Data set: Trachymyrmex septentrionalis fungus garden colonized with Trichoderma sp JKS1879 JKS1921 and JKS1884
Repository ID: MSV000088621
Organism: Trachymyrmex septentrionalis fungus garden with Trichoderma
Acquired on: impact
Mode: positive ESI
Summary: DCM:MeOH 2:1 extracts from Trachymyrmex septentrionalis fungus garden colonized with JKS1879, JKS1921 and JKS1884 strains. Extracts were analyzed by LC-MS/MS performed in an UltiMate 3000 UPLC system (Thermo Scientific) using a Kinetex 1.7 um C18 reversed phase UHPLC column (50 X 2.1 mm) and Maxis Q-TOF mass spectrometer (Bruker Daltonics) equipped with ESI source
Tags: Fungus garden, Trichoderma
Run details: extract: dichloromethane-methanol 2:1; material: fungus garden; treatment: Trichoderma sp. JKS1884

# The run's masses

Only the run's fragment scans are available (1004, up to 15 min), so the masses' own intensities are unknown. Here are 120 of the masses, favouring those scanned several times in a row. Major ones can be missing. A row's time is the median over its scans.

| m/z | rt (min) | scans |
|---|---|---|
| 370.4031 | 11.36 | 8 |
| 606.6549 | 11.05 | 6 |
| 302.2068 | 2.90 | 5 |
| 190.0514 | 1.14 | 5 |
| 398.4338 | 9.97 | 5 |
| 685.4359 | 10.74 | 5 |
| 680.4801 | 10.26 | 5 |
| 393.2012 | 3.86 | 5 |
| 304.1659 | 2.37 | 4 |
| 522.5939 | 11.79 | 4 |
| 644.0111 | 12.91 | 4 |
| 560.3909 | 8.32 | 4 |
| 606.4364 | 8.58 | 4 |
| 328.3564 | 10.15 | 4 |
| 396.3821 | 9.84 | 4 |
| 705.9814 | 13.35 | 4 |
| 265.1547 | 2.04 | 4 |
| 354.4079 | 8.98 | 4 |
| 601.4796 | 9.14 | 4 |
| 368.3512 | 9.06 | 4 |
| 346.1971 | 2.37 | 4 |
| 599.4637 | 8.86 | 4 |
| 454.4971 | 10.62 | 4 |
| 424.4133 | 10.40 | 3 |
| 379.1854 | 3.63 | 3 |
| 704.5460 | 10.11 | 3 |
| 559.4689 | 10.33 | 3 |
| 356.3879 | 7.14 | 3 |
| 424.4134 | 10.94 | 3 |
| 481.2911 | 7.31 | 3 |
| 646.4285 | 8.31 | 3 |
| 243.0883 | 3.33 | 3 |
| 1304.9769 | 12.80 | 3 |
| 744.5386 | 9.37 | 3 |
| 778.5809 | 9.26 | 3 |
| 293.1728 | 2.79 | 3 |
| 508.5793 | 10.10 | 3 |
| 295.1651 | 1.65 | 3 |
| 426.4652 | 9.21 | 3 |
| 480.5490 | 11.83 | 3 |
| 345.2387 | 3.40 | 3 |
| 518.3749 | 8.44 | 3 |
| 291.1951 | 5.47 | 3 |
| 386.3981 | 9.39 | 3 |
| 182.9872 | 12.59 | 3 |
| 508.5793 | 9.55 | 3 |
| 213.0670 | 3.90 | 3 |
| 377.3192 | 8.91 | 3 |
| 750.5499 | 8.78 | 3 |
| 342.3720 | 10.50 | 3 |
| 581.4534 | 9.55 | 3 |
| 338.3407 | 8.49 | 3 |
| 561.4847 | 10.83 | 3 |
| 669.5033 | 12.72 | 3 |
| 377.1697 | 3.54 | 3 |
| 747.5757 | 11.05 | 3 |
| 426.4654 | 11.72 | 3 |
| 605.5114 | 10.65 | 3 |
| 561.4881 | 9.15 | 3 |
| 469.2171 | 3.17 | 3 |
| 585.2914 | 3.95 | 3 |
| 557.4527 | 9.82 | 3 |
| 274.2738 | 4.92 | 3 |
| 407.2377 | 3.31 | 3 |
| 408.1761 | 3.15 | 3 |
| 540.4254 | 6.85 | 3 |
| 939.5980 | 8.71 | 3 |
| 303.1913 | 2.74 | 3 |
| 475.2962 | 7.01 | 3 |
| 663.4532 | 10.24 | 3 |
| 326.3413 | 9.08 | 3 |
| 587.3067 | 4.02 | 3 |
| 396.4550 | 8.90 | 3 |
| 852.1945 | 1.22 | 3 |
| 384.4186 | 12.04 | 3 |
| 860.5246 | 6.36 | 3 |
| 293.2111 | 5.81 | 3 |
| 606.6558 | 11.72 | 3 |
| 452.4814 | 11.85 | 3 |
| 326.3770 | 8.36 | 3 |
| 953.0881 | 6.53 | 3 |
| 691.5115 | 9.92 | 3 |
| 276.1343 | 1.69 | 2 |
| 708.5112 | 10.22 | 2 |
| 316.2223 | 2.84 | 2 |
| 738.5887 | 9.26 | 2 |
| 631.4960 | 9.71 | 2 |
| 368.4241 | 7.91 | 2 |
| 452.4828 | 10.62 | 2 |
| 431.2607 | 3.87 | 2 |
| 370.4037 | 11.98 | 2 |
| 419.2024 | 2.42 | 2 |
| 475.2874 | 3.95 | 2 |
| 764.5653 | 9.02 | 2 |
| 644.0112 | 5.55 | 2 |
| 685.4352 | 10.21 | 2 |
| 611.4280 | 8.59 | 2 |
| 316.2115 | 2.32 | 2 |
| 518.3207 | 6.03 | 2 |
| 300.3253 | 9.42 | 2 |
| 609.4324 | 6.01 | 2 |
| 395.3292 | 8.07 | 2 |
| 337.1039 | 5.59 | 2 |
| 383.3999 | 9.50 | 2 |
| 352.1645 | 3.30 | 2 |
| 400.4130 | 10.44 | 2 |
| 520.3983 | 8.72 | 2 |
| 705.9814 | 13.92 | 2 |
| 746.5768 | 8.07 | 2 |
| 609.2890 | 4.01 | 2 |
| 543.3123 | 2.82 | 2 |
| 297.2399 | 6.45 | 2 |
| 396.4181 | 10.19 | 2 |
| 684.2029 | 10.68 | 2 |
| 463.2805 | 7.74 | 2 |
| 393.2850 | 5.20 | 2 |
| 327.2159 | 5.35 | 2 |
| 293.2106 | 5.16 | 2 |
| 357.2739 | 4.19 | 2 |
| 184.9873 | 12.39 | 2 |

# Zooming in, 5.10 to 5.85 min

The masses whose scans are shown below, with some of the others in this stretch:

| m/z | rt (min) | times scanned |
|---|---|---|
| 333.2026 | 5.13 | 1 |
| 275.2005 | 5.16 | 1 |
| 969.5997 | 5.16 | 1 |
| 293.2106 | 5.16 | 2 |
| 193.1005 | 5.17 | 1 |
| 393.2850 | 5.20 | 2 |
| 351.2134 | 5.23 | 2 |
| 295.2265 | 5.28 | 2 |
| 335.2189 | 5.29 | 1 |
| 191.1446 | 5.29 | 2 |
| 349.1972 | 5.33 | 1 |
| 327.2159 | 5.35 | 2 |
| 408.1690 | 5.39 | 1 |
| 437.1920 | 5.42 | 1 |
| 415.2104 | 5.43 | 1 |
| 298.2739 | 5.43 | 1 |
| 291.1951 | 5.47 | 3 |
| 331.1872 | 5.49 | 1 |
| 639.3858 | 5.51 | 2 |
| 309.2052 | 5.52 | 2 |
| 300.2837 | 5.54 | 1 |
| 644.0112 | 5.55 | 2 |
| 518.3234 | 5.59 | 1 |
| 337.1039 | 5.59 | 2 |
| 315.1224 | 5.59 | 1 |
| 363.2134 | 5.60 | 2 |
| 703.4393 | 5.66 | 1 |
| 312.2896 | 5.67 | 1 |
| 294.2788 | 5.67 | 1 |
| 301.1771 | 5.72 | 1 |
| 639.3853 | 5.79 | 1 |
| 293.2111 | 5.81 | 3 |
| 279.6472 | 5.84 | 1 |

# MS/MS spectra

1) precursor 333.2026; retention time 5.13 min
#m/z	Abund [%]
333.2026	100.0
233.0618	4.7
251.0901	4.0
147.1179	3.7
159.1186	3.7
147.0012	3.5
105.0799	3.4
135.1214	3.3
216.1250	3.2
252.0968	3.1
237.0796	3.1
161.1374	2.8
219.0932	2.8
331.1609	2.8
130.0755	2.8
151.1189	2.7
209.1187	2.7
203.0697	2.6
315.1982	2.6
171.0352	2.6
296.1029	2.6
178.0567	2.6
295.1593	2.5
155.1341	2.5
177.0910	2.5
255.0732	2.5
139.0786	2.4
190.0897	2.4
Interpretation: Composition C18H30NaO4+; not identified further. This ion alone may not settle the call.

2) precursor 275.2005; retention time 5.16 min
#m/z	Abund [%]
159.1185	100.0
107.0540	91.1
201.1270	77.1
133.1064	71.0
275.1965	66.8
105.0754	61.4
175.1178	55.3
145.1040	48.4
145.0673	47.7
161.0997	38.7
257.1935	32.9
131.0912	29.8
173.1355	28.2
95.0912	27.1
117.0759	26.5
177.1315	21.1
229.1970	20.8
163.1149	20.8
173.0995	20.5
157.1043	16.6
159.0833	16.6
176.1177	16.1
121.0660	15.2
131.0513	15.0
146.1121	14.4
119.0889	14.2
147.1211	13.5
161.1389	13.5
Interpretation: Neutral losses: CH2O2 to 229.1970. Small ions: 159.1185 C12H15+. Formula: undetermined. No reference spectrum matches.

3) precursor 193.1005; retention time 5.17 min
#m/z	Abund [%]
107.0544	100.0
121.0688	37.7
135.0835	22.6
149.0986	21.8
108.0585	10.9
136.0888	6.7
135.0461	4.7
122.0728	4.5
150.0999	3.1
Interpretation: Formula candidates: C7H17N2O2S+ 0.21. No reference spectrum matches.

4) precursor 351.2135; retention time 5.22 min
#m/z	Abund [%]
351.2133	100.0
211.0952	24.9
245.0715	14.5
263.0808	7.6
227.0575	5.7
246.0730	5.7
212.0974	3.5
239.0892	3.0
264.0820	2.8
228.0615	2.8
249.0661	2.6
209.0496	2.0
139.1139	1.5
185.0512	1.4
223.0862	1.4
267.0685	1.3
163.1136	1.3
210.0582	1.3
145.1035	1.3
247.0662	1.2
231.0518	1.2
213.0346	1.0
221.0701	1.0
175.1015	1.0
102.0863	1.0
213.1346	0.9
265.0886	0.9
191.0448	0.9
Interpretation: Tentatively the lipid FA 18:2;O3 (C18H32O5, [M+Na]+).

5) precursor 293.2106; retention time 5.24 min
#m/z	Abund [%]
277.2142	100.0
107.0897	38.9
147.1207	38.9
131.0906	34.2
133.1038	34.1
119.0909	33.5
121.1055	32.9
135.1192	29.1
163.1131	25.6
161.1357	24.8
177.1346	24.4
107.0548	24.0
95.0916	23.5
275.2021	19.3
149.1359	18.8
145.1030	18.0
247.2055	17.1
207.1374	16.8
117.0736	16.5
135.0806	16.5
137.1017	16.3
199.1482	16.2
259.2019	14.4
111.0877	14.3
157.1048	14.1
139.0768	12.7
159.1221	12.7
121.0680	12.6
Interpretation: Composition C18H29O3+; not identified further. Much of the strong signal is not assigned to this ion.

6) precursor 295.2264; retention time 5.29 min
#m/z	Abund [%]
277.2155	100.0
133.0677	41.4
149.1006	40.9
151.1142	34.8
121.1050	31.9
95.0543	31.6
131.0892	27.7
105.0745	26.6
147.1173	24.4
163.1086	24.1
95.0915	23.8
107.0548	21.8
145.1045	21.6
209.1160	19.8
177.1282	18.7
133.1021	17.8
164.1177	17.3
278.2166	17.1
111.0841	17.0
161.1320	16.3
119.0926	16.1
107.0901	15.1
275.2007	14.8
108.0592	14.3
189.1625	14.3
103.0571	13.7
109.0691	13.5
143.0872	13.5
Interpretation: Composition C18H31O3+; not identified further. Much of the strong signal is not assigned to this ion.

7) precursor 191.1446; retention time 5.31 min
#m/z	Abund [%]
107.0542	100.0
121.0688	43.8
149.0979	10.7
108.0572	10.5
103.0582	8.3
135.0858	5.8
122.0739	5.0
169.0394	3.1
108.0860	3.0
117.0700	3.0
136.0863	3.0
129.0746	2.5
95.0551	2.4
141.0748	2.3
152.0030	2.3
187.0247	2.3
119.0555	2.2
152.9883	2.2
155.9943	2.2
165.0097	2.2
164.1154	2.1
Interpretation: Neutral losses: C3H6 to 149.0979. Small ions: 149.0979 C10H13O+. Formula: undetermined. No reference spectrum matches.

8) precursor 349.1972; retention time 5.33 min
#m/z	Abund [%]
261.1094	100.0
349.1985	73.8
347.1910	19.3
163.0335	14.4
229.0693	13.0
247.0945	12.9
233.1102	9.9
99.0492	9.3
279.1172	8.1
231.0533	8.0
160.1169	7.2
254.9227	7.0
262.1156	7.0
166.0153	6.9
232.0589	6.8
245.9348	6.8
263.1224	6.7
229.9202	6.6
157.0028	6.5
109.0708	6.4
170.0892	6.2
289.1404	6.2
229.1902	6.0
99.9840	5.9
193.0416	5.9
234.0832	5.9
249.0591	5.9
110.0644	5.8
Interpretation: Best ion formula, uncertain: C18H30NaO5+. This ion alone may not settle the call.
Peak assignments:
- 247.0945 = C12H16NaO4+
- 261.1094 = C13H18NaO4+ (C5H12O lost)
- 289.1404 = C15H22NaO4+ (C3H8O lost)
- 349.1985 = C18H30NaO5+ (precursor)

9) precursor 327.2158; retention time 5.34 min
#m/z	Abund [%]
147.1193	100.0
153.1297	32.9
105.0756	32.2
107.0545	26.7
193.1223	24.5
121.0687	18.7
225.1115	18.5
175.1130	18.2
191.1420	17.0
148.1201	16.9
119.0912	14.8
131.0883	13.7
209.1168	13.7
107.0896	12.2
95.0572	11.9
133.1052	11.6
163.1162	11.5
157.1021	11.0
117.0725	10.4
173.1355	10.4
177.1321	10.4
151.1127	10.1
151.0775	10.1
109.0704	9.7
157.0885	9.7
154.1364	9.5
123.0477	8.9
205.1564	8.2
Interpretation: Best ion formula, uncertain: C18H31O5+. This ion alone may not settle the call. Much of the strong signal is not assigned to this ion.

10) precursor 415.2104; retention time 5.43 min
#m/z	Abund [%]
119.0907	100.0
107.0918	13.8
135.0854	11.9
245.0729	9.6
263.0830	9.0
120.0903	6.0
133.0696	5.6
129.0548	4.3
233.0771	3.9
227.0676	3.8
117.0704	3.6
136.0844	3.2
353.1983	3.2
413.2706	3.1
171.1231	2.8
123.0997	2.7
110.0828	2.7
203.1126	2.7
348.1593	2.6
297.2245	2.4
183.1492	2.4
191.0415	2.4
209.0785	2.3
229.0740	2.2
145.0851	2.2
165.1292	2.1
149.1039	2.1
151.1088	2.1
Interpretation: C24H31O6+; most likely C24H30O6 as [M+H]+. No structure assigned.

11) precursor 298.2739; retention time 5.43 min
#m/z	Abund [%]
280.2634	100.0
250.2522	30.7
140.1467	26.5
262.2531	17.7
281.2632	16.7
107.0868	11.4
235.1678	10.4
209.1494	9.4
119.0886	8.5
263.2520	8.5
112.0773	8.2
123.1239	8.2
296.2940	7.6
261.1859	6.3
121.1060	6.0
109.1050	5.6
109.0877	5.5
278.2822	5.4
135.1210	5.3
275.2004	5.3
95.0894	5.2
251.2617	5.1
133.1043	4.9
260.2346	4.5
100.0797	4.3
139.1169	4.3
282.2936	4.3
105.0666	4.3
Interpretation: C18H36NO2+; most likely C18H35NO2 as [M+H]+. No structure assigned.
Peak assignments:
- 107.0868 = C8H11+
- 112.0773 = C6H10NO+
- 262.2531 = C18H32N+ (2 H2O lost)
- 280.2634 = C18H34NO+ (H2O lost)

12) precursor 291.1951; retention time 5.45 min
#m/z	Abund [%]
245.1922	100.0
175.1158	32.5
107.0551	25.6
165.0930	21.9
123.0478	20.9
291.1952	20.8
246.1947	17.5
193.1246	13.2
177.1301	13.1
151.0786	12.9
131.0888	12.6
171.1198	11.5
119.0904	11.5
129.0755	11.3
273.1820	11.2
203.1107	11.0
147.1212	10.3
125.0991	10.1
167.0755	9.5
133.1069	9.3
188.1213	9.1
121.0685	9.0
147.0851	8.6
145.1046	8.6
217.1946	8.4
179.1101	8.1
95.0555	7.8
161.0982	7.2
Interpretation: Composition C18H27O3+; not identified further. A better scan would help confirm this. Much of the strong signal is not assigned to this ion.

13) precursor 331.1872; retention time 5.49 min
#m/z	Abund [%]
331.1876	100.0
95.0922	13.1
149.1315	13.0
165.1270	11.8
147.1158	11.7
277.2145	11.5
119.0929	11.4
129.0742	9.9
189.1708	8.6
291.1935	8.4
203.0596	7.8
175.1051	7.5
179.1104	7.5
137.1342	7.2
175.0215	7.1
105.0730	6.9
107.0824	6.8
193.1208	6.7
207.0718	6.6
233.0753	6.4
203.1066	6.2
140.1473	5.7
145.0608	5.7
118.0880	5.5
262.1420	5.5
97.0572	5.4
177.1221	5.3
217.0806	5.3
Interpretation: Composition C18H28NaO4+; not identified further. This ion alone may not settle the call.

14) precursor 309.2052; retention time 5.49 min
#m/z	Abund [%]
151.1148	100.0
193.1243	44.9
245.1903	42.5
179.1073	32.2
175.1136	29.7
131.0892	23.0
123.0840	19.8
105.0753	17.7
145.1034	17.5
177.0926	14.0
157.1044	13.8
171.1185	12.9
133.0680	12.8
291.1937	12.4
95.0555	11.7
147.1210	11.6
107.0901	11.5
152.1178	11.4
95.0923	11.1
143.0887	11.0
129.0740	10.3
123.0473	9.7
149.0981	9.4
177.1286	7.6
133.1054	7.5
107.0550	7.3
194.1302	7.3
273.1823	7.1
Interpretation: Best ion formula, uncertain: C18H29O4+. A better scan would help confirm this. Much of the strong signal is not assigned to this ion.

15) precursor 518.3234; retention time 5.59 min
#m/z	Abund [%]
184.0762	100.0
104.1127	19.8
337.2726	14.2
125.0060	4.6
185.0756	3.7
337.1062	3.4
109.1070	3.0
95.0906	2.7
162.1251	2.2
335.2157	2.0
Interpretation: Tentatively the lipid LPC 18:3 (C26H48NO7P, [M+H]+). A better scan would help confirm this.
Peak assignments:
- 184.0762 = C12H10NO+

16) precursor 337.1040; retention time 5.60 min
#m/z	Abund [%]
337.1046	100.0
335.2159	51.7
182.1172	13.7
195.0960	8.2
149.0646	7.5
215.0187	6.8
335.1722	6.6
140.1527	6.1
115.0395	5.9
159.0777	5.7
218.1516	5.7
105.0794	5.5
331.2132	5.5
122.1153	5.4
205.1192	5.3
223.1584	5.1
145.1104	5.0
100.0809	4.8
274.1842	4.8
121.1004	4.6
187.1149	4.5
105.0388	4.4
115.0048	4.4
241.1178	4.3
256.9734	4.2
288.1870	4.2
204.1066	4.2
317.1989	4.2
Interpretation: Best ion formula, uncertain: C18H18NaO5+. This ion alone may not settle the call.

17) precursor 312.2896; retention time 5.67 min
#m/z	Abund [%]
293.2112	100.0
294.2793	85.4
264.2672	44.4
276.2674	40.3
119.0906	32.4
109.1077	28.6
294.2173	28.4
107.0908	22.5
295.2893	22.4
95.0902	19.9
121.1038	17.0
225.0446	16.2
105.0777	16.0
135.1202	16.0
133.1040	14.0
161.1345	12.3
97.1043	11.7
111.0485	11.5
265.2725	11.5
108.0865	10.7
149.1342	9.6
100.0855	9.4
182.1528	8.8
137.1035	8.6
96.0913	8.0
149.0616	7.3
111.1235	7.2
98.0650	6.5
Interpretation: Composition C19H38NO2+; not identified further. Much of the strong signal is not assigned to this ion.

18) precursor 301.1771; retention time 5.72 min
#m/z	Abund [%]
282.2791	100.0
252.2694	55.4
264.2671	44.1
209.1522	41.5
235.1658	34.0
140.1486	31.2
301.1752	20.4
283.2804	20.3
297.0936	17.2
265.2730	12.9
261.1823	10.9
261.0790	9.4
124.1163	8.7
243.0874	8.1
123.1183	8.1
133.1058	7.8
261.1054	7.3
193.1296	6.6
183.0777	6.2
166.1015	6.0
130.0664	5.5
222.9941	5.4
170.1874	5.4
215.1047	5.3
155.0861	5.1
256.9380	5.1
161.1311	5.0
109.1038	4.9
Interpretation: Small ions: 123.1183 C9H15+. Formula: undetermined. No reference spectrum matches.

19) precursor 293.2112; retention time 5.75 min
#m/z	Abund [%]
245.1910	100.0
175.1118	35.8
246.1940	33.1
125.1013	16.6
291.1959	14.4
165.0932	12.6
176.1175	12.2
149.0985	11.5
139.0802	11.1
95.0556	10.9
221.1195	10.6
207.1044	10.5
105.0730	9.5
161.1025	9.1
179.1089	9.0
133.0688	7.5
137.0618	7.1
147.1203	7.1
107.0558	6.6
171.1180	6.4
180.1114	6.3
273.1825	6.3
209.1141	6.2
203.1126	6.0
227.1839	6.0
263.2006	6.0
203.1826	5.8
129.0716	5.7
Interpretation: Best ion formula, uncertain: C18H29O3+.
Peak assignments:
- 129.0716 = C10H9+
- 165.0932 = C10H13O2+
- 175.1118 = C12H15O+
- 179.1089 = C11H15O2+
- 207.1044 = C12H15O3+ (C6H14 lost)
- 221.1195 = C13H17O3+ (C5H12 lost)
- 245.1910 = C17H25O+ (CH4O2 lost)
- 263.2006 = C17H27O2+ (CH2O lost)

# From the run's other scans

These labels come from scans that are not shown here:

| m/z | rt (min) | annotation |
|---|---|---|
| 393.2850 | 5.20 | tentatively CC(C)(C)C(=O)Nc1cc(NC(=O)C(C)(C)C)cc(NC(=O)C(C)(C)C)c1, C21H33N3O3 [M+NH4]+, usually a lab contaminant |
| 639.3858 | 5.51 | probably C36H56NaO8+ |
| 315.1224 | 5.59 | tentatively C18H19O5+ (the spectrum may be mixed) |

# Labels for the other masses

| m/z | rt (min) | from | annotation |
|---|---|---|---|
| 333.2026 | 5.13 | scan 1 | probably C18H30NaO4+ |
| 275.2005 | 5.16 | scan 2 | unlabelled |
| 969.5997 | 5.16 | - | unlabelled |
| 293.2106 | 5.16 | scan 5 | probably C18H29O3+ (the spectrum may be mixed) |
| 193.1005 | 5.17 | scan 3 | unlabelled |
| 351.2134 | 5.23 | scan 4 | tentatively FA 18:2;O3, C18H32O5 [M+Na]+ |
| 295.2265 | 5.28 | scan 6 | probably C18H31O3+ (the spectrum may be mixed) |
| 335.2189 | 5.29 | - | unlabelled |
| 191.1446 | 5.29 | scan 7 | unlabelled |
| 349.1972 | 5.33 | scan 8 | tentatively C18H30NaO5+ |
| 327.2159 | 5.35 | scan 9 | tentatively C18H31O5+ (the spectrum may be mixed) |
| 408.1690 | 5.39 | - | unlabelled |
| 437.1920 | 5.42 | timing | probably [M+Na]+ of the molecule that gives 415.2104 (C24H30O6) |
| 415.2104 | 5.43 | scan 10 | probably C24H30O6 [M+H]+ |
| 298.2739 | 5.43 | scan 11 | probably C18H35NO2 [M+H]+ |
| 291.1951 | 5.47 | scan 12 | probably C18H27O3+ (the spectrum may be mixed) |
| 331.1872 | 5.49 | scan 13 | probably C18H28NaO4+ |
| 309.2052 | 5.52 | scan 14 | tentatively C18H29O4+ (the spectrum may be mixed) |
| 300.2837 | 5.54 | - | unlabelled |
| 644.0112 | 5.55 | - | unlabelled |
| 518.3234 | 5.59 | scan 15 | tentatively LPC 18:3, C26H48NO7P [M+H]+ |
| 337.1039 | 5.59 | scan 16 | tentatively C18H18NaO5+ |
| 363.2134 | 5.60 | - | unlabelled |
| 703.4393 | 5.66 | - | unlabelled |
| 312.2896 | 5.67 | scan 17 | probably C19H38NO2+ (the spectrum may be mixed) |
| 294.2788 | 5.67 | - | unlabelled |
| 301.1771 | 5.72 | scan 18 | unlabelled |
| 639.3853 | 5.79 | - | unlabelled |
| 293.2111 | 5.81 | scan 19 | tentatively C18H29O3+ |
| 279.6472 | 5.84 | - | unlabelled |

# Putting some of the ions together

- At 5.43 min, 2 masses probably come from one molecule, C24H30O6: 415.2104 [M+H]+ and 437.1920 [M+Na]+.